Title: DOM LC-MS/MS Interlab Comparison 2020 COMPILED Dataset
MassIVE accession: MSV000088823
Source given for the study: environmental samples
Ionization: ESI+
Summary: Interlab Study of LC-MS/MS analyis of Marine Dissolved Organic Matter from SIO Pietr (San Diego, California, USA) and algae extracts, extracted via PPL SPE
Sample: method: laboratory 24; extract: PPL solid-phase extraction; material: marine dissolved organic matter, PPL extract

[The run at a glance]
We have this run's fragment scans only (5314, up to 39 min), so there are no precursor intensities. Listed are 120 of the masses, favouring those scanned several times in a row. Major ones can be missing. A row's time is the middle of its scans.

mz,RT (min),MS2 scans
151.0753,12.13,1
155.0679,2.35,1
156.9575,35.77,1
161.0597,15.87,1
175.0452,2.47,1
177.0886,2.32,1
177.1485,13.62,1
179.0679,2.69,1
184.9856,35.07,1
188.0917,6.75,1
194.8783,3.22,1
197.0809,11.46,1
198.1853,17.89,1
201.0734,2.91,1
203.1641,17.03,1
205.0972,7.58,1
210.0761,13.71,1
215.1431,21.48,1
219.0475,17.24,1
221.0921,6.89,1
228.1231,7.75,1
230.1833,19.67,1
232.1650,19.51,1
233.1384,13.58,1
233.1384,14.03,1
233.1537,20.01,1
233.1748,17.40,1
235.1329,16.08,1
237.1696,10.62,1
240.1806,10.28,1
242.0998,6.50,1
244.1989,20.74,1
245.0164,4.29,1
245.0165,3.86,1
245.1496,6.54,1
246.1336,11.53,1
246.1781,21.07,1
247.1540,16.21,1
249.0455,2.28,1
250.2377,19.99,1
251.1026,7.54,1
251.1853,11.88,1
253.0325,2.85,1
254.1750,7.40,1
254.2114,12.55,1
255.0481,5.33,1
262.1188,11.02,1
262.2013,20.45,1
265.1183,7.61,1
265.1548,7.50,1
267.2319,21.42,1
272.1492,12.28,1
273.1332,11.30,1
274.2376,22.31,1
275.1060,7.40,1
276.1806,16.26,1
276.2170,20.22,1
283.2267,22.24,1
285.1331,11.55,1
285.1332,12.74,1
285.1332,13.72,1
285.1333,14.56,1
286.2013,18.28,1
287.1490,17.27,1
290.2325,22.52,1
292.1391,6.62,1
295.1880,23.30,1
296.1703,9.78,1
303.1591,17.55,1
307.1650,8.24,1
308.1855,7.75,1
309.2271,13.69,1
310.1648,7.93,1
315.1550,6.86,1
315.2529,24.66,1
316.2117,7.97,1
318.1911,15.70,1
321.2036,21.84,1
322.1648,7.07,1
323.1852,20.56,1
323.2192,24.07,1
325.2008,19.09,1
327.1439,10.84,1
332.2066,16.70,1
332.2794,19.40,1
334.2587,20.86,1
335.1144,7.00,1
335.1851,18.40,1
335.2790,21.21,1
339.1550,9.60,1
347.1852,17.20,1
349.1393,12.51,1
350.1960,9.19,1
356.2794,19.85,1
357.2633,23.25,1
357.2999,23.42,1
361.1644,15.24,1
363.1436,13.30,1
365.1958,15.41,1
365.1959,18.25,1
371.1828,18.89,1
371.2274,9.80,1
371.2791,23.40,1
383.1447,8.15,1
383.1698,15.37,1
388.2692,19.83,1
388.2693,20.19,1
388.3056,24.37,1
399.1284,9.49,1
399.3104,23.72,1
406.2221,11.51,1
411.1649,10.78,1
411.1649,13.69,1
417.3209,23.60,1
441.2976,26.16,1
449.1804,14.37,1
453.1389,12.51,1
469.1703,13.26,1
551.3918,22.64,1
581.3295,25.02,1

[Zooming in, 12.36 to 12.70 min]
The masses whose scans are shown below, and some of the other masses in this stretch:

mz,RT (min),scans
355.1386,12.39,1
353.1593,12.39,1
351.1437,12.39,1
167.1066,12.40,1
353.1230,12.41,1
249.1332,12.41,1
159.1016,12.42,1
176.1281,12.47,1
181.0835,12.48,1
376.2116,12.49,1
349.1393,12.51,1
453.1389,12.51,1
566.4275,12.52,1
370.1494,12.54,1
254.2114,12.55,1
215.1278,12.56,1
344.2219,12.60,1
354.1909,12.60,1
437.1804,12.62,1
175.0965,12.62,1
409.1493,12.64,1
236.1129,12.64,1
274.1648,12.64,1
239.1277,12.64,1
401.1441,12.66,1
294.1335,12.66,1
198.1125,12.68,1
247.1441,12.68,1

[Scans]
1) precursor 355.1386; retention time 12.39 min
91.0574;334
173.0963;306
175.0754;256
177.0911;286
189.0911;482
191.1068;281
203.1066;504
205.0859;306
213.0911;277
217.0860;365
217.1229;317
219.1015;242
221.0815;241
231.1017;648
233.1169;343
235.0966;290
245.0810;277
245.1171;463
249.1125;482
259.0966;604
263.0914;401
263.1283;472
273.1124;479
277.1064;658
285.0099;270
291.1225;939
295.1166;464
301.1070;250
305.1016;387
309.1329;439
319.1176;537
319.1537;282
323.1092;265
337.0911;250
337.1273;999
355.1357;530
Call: Neutral losses: H2O to 337.1273, 2 H2O to 319.1176, C2H4O2 to 295.1166, CH2O2 + H2O to 291.1225.

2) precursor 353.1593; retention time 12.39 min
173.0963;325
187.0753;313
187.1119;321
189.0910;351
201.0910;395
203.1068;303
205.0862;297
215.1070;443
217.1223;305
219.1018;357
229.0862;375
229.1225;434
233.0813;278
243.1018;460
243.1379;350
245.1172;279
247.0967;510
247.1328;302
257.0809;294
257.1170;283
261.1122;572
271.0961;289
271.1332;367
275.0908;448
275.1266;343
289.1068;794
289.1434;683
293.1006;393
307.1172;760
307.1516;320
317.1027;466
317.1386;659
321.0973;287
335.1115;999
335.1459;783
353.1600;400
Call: C18H25O7+; most likely C18H24O7 as [M+H]+. No structure assigned.
Peak formulas, by exact mass: m/z 173.0963 C12H13O+; m/z 187.0753 C12H11O2+; m/z 187.1119 C13H15O+; m/z 189.0910 C12H13O2+; m/z 201.0910 C13H13O2+; m/z 203.1068 C13H15O2+; m/z 205.0862 C12H13O3+; m/z 215.1070 C14H15O2+; m/z 217.1223 C14H17O2+; m/z 219.1018 C13H15O3+; m/z 229.1225 C15H17O2+; m/z 233.0813 C13H13O4+; m/z 243.1018 C15H15O3+; m/z 243.1379 C16H19O2+; m/z 245.1172 C15H17O3+; m/z 247.0967 C14H15O4+; m/z 247.1328 C15H19O3+; m/z 257.0809 C15H13O4+; m/z 257.1170 C16H17O3+; m/z 261.1122 C15H17O4+ (C3H8O3 lost); m/z 271.0961 C16H15O4+; m/z 271.1332 C17H19O3+; m/z 275.0908 C15H15O5+; m/z 289.1068 C16H17O5+; m/z 289.1434 C17H21O4+ (CH2O2 + H2O lost); m/z 307.1172 C16H19O6+ (C2H6O lost); m/z 317.1386 C18H21O5+ (2 H2O lost); m/z 353.1600 C18H25O7+ precursor

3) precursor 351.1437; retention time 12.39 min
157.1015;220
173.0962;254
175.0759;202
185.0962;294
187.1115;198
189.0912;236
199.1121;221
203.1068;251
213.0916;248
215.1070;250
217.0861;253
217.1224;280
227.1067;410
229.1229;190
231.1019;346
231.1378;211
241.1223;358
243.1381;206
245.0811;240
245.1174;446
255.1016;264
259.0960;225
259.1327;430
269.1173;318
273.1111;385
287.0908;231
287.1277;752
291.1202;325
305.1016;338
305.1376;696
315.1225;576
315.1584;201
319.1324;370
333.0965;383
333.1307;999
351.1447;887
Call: C18H23O7+; most likely C18H22O7 as [M+H]+. No structure assigned.
Peak formulas, by exact mass: m/z 157.1015 C12H13+; m/z 173.0962 C12H13O+; m/z 175.0759 C11H11O2+; m/z 185.0962 C13H13O+; m/z 187.1115 C13H15O+; m/z 189.0912 C12H13O2+; m/z 199.1121 C14H15O+; m/z 203.1068 C13H15O2+; m/z 213.0916 C14H13O2+; m/z 215.1070 C14H15O2+; m/z 217.0861 C13H13O3+; m/z 217.1224 C14H17O2+; m/z 227.1067 C15H15O2+; m/z 229.1229 C15H17O2+; m/z 231.1019 C14H15O3+; m/z 231.1378 C15H19O2+; m/z 241.1223 C16H17O2+; m/z 243.1381 C16H19O2+; m/z 245.0811 C14H13O4+; m/z 245.1174 C15H17O3+; m/z 255.1016 C16H15O3+; m/z 259.0960 C15H15O4+ (C3H8O3 lost); m/z 259.1327 C16H19O3+ (C2H4O4 lost); m/z 269.1173 C17H17O3+; m/z 287.0908 C16H15O5+; m/z 287.1277 C17H19O4+ (CH2O2 + H2O lost); m/z 305.1016 C16H17O6+ (C2H6O lost); m/z 305.1376 C17H21O5+ (CH2O2 lost); m/z 315.1225 C18H19O5+ (2 H2O lost); m/z 351.1447 C18H23O7+ precursor

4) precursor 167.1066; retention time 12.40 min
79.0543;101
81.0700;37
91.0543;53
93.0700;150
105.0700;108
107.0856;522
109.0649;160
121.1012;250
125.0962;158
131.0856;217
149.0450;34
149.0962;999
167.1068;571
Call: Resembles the [M+H]+ spectrum of Anatoxin A (CC(=O)C1=CCCC2CCC1N2, m/z 166.1226); the precursor differs by +O -HN. (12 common, 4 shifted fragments) Formula C10H14O2, [M+H]+. Most simply NH replaced by O (such as amide to acid), position undetermined. The scaffold is a hypothesis.
Peak formulas, by exact mass: m/z 79.0543 C6H7+ (C4H8O2 lost); m/z 81.0700 C6H9+ (C4H6O2 lost); m/z 91.0543 C7H7+ (C3H8O2 lost); m/z 93.0700 C7H9+ (C3H6O2 lost); m/z 105.0700 C8H9+ (C2H6O2 lost); m/z 107.0856 C8H11+ (C2H4O2 lost); m/z 109.0649 C7H9O+ (C3H6O lost); m/z 121.1012 C9H13+ (CH2O2 lost); m/z 125.0962 C8H13O+ (C2H2O lost); m/z 131.0856 C10H11+ (2 H2O lost); m/z 149.0962 C10H13O+ (H2O lost); m/z 167.1068 C10H15O2+ precursor

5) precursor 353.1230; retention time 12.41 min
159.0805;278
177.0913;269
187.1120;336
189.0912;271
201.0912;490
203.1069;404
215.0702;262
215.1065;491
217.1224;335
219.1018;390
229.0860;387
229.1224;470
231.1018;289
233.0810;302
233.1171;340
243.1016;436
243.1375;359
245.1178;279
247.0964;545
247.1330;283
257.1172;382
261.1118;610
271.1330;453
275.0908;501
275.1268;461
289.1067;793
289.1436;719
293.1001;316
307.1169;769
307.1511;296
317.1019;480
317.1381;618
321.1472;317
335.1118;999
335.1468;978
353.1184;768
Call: Neutral losses: H2O to 335.1118, 2 H2O to 317.1019, CH2O2 to 307.1169, CH2O2 + H2O to 289.1067.

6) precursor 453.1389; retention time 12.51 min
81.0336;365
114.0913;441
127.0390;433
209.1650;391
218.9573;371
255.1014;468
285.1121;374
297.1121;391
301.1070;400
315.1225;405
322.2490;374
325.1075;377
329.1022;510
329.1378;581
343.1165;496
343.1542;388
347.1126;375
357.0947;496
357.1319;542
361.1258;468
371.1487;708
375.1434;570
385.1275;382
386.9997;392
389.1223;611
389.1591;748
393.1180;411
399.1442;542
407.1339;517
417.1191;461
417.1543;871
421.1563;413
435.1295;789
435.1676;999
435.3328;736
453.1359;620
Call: C21H25O11+; most likely C21H24O11 as [M+H]+. No structure assigned.
Peak formulas, by exact mass: m/z 81.0336 C5H5O+; m/z 127.0390 C6H7O3+; m/z 255.1014 C16H15O3+; m/z 285.1121 C17H17O4+; m/z 297.1121 C18H17O4+; m/z 301.1070 C17H17O5+; m/z 315.1225 C18H19O5+; m/z 325.1075 C19H17O5+; m/z 329.1022 C18H17O6+; m/z 329.1378 C19H21O5+; m/z 347.1126 C18H19O7+; m/z 375.1434 C20H23O7+ (CH2O4 lost); m/z 389.1223 C20H21O8+ (CH2O2 + H2O lost); m/z 393.1180 C19H21O9+ (C2H4O2 lost); m/z 407.1339 C20H23O9+ (CH2O2 lost); m/z 417.1191 C21H21O9+ (2 H2O lost); m/z 435.1295 C21H23O10+ (H2O lost); m/z 453.1359 C21H25O11+ precursor

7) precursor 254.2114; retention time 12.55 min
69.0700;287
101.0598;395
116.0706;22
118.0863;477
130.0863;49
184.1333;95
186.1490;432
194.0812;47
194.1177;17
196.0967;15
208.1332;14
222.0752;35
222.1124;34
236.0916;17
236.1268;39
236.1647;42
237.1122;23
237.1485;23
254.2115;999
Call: Ion formula C15H28NO2+; adduct and structure open.
Peak formulas, by exact mass: m/z 69.0700 C5H9+; m/z 101.0598 C5H9O2+; m/z 116.0706 C5H10NO2+; m/z 118.0863 C5H12NO2+; m/z 130.0863 C6H12NO2+; m/z 184.1333 C10H18NO2+ (C5H10 lost); m/z 186.1490 C10H20NO2+ (C5H8 lost); m/z 254.2115 C15H28NO2+ precursor

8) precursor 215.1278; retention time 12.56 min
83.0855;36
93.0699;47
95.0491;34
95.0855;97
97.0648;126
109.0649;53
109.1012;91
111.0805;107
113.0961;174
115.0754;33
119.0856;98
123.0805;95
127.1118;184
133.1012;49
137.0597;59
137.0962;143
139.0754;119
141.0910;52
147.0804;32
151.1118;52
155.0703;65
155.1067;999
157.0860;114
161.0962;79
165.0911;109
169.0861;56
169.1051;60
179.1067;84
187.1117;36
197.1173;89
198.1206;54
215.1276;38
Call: Ion formula C11H19O4+; adduct and structure open.
Peak formulas, by exact mass: m/z 93.0699 C7H9+; m/z 95.0855 C7H11+; m/z 97.0648 C6H9O+; m/z 109.0649 C7H9O+; m/z 109.1012 C8H13+; m/z 111.0805 C7H11O+; m/z 113.0961 C7H13O+; m/z 119.0856 C9H11+; m/z 123.0805 C8H11O+ (C3H8O3 lost); m/z 127.1118 C8H15O+ (C3H4O3 lost); m/z 133.1012 C10H13+; m/z 137.0597 C8H9O2+; m/z 137.0962 C9H13O+ (C2H6O3 lost); m/z 139.0754 C8H11O2+ (C3H8O2 lost); m/z 141.0910 C8H13O2+ (C3H6O2 lost); m/z 151.1118 C10H15O+ (CH2O2 + H2O lost); m/z 155.0703 C8H11O3+ (C3H8O lost); m/z 155.1067 C9H15O2+ (C2H4O2 lost); m/z 157.0860 C8H13O3+ (C3H6O lost); m/z 161.0962 C11H13O+ (3 H2O lost); m/z 165.0911 C10H13O2+; m/z 169.0861 C9H13O3+ (C2H6O lost); m/z 179.1067 C11H15O2+ (2 H2O lost); m/z 197.1173 C11H17O3+ (H2O lost); m/z 215.1276 C11H19O4+ precursor

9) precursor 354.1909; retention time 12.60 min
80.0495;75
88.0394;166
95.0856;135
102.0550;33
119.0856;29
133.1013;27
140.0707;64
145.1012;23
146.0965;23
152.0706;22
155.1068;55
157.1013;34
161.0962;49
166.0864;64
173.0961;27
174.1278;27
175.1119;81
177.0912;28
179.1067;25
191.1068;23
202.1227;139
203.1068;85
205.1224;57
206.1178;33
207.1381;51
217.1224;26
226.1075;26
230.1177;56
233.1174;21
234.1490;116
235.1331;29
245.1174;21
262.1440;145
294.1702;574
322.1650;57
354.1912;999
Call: C18H28NO6+; most likely C18H27NO6 as [M+H]+. No structure assigned.
Possible structures for C18H27NO6 [M+H]+ (probability): COC(=O)CC1C(C(C)=CC=CC(C)C(=O)OC)CNC1C(=O)OC (in silico): 0.14; none of these: 0.86
Peak formulas, by exact mass: m/z 80.0495 C5H6N+; m/z 88.0394 C3H6NO2+; m/z 95.0856 C7H11+; m/z 102.0550 C4H8NO2+; m/z 119.0856 C9H11+; m/z 133.1013 C10H13+; m/z 140.0707 C7H10NO2+; m/z 155.1068 C9H15O2+; m/z 157.1013 C12H13+; m/z 161.0962 C11H13O+; m/z 166.0864 C9H12NO2+; m/z 173.0961 C12H13O+; m/z 174.1278 C12H16N+; m/z 175.1119 C12H15O+; m/z 177.0912 C11H13O2+; m/z 179.1067 C11H15O2+; m/z 202.1227 C13H16NO+; m/z 203.1068 C13H15O2+; m/z 205.1224 C13H17O2+; m/z 206.1178 C12H16NO2+; m/z 207.1381 C13H19O2+; m/z 217.1224 C14H17O2+; m/z 226.1075 C11H16NO4+; m/z 234.1490 C14H20NO2+; m/z 235.1331 C14H19O3+; m/z 262.1440 C15H20NO3+ (C3H8O3 lost); m/z 294.1702 C16H24NO4+ (C2H4O2 lost); m/z 322.1650 C17H24NO5+ (CH4O lost); m/z 354.1912 C18H28NO6+ precursor

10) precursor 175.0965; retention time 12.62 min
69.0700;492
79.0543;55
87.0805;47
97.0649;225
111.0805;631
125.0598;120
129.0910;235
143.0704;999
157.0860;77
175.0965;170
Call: Ion formula C8H15O4+; adduct and structure open.
Peak formulas, by exact mass: m/z 69.0700 C5H9+; m/z 79.0543 C6H7+; m/z 87.0805 C5H11O+ (C3H4O3 lost); m/z 97.0649 C6H9O+ (C2H6O3 lost); m/z 111.0805 C7H11O+ (CH2O2 + H2O lost); m/z 125.0598 C7H9O2+; m/z 129.0910 C7H13O2+ (CH2O2 lost); m/z 143.0704 C7H11O3+ (CH4O lost); m/z 157.0860 C8H13O3+ (H2O lost); m/z 175.0965 C8H15O4+ precursor

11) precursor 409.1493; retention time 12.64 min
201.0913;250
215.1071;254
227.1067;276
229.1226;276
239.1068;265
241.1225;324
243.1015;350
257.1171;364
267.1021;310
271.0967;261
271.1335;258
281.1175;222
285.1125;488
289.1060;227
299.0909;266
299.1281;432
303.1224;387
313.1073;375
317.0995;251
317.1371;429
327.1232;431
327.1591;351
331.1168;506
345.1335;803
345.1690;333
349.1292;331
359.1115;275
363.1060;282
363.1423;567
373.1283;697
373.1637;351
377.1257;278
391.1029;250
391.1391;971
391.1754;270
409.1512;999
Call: C20H25O9+; most likely C20H24O9 as [M+H]+. No structure assigned.
Peak formulas, by exact mass: m/z 201.0913 C13H13O2+; m/z 215.1071 C14H15O2+; m/z 227.1067 C15H15O2+; m/z 229.1226 C15H17O2+; m/z 239.1068 C16H15O2+; m/z 241.1225 C16H17O2+; m/z 243.1015 C15H15O3+; m/z 257.1171 C16H17O3+; m/z 267.1021 C17H15O3+; m/z 271.0967 C16H15O4+; m/z 271.1335 C17H19O3+; m/z 281.1175 C18H17O3+; m/z 285.1125 C17H17O4+; m/z 299.0909 C17H15O5+; m/z 299.1281 C18H19O4+; m/z 303.1224 C17H19O5+; m/z 313.1073 C18H17O5+; m/z 327.1232 C19H19O5+; m/z 345.1335 C19H21O6+ (CH2O2 + H2O lost); m/z 349.1292 C18H21O7+ (C2H4O2 lost); m/z 373.1283 C20H21O7+ (2 H2O lost); m/z 391.1391 C20H23O8+ (H2O lost); m/z 409.1512 C20H25O9+ precursor

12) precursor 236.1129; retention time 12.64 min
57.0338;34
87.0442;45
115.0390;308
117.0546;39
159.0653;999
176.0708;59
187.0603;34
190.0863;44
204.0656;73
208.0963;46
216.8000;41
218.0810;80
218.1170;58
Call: Ion formula C9H18NO6+; adduct and structure open.
Possible structures for C9H14O6 [M+NH4]+ (probability): triacetin, CC(=O)OCC(COC(C)=O)OC(C)=O: 0.32; none of these: 0.68
Peak formulas, by exact mass: m/z 87.0442 C4H7O2+; m/z 115.0390 C5H7O3+; m/z 159.0653 C7H11O4+ (C2H7NO2 lost)

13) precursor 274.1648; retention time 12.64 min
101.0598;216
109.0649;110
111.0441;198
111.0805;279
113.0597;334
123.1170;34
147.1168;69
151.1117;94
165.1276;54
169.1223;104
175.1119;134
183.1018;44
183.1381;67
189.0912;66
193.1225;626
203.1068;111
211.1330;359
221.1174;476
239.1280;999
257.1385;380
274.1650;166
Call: C13H24NO5+; most likely C13H20O5 as [M+NH4]+. No structure assigned.
Possible structures for C13H20O5 [M+NH4]+ (probability): CC1CC(C)(C2OC(=O)C(C)C(O)C2C)OC1=O: 0.37; CC(=O)C1(C)CC2(O)CC(C)(C(C)=O)OC2(C)O1: 0.08; none of these: 0.55
Peak formulas, by exact mass: m/z 101.0598 C5H9O2+; m/z 109.0649 C7H9O+; m/z 111.0441 C6H7O2+; m/z 111.0805 C7H11O+; m/z 113.0597 C6H9O2+; m/z 147.1168 C11H15+; m/z 151.1117 C10H15O+; m/z 165.1276 C11H17O+; m/z 169.1223 C10H17O2+; m/z 175.1119 C12H15O+; m/z 183.1018 C10H15O3+ (C3H9NO2 lost); m/z 183.1381 C11H19O2+ (C2H5NO3 lost); m/z 189.0912 C12H13O2+; m/z 193.1225 C12H17O2+; m/z 203.1068 C13H15O2+; m/z 211.1330 C12H19O3+ (CH5NO2 lost); m/z 221.1174 C13H17O3+ (2 H2O + NH3 lost); m/z 239.1280 C13H19O4+ (H2O + NH3 lost); m/z 257.1385 C13H21O5+ (NH3 lost); m/z 274.1650 C13H24NO5+ precursor

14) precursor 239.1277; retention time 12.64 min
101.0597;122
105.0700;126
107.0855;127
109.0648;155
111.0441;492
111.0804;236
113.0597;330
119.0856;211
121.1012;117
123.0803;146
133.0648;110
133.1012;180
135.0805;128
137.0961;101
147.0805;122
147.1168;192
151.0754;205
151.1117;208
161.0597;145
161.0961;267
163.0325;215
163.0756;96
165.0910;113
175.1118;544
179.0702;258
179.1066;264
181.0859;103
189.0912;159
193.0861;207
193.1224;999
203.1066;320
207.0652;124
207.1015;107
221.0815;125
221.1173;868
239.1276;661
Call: Ion formula C13H19O4+; adduct and structure open.
Peak formulas, by exact mass: m/z 101.0597 C5H9O2+; m/z 105.0700 C8H9+; m/z 107.0855 C8H11+; m/z 109.0648 C7H9O+; m/z 111.0441 C6H7O2+; m/z 111.0804 C7H11O+; m/z 113.0597 C6H9O2+; m/z 119.0856 C9H11+; m/z 121.1012 C9H13+; m/z 123.0803 C8H11O+; m/z 133.0648 C9H9O+; m/z 133.1012 C10H13+; m/z 135.0805 C9H11O+; m/z 137.0961 C9H13O+; m/z 147.0805 C10H11O+ (C3H8O3 lost); m/z 147.1168 C11H15+ (C2H4O4 lost); m/z 151.0754 C9H11O2+ (C4H8O2 lost); m/z 151.1117 C10H15O+ (C3H4O3 lost); m/z 161.0597 C10H9O2+; m/z 161.0961 C11H13O+ (C2H6O3 lost); m/z 163.0756 C10H11O2+ (C3H8O2 lost); m/z 165.0910 C10H13O2+ (C3H6O2 lost); m/z 175.1118 C12H15O+ (CH2O2 + H2O lost); m/z 179.0702 C10H11O3+ (C3H8O lost); m/z 179.1066 C11H15O2+ (C2H4O2 lost); m/z 181.0859 C10H13O3+ (C3H6O lost); m/z 189.0912 C12H13O2+; m/z 193.0861 C11H13O3+ (C2H6O lost); m/z 193.1224 C12H17O2+ (CH2O2 lost); m/z 203.1066 C13H15O2+ (2 H2O lost); m/z 207.1015 C12H15O3+ (CH4O lost); m/z 221.1173 C13H17O3+ (H2O lost); m/z 239.1276 C13H19O4+ precursor

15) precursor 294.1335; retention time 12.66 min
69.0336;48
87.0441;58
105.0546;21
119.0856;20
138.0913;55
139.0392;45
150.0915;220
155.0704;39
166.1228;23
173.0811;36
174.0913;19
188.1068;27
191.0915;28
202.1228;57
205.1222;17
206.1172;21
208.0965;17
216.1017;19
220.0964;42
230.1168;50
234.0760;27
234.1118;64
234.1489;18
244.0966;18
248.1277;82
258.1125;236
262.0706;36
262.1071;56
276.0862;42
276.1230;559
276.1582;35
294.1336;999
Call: Ion formula C15H20NO5+; adduct and structure open.
Peak formulas, by exact mass: m/z 69.0336 C4H5O+; m/z 87.0441 C4H7O2+; m/z 138.0913 C8H12NO+; m/z 139.0392 C7H7O3+; m/z 150.0915 C9H12NO+; m/z 155.0704 C8H11O3+; m/z 166.1228 C10H16NO+; m/z 173.0811 C8H13O4+; m/z 188.1068 C12H14NO+; m/z 191.0915 C8H15O5+; m/z 202.1228 C13H16NO+ (C2H4O4 lost); m/z 220.0964 C12H14NO3+ (C3H6O2 lost); m/z 230.1168 C14H16NO2+ (CH2O2 + H2O lost); m/z 234.0760 C12H12NO4+ (C3H8O lost); m/z 234.1118 C13H16NO3+ (C2H4O2 lost); m/z 248.1277 C14H18NO3+ (CH2O2 lost); m/z 258.1125 C15H16NO3+ (2 H2O lost); m/z 262.1071 C14H16NO4+ (CH4O lost); m/z 276.1230 C15H18NO4+ (H2O lost); m/z 294.1336 C15H20NO5+ precursor

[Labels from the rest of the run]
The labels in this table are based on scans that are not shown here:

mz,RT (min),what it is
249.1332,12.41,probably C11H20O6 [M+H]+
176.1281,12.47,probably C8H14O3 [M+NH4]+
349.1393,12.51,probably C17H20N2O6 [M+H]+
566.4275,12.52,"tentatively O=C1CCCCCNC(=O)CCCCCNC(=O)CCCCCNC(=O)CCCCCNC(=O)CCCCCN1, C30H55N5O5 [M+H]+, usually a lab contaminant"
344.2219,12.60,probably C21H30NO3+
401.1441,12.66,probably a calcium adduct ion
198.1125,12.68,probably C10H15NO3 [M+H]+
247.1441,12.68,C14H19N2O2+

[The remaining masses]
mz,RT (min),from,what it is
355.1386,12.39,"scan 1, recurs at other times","unassigned (perhaps background, or a peak's tail)"
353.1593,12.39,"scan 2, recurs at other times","probably C18H24O7 [M+H]+ (perhaps background, or a peak's tail)"
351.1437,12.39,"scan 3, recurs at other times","probably C18H22O7 [M+H]+ (perhaps background, or a peak's tail)"
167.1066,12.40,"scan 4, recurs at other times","probably C10H14O2 [M+H]+ (perhaps background, or a peak's tail)"
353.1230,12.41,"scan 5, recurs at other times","unassigned (perhaps background, or a peak's tail)"
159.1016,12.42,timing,probably [M+H]+ of the molecule that gives 176.1281 (C8H14O3)
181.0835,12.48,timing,probably [M+Na]+ of the molecule that gives 176.1281 (C8H14O3)
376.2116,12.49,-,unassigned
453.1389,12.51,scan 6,probably C21H24O11 [M+H]+
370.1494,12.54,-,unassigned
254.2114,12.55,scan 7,C15H28NO2+
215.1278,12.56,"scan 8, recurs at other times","C11H19O4+ (perhaps background, or a peak's tail)"
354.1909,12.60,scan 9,probably C18H27NO6 [M+H]+
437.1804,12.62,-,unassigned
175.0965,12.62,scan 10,C8H15O4+
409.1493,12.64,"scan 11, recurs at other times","probably C20H24O9 [M+H]+ (perhaps background, or a peak's tail)"
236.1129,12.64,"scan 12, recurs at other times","C9H18NO6+ (perhaps background, or a peak's tail)"
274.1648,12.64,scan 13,probably C13H20O5 [M+NH4]+
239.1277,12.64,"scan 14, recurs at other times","C13H19O4+ (perhaps background, or a peak's tail)"
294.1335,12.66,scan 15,C15H20NO5+

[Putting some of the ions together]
- At 12.47 min, 3 masses probably come from one molecule, C8H14O3: 176.1281 [M+NH4]+, 159.1016 [M+H]+ and 181.0835 [M+Na]+.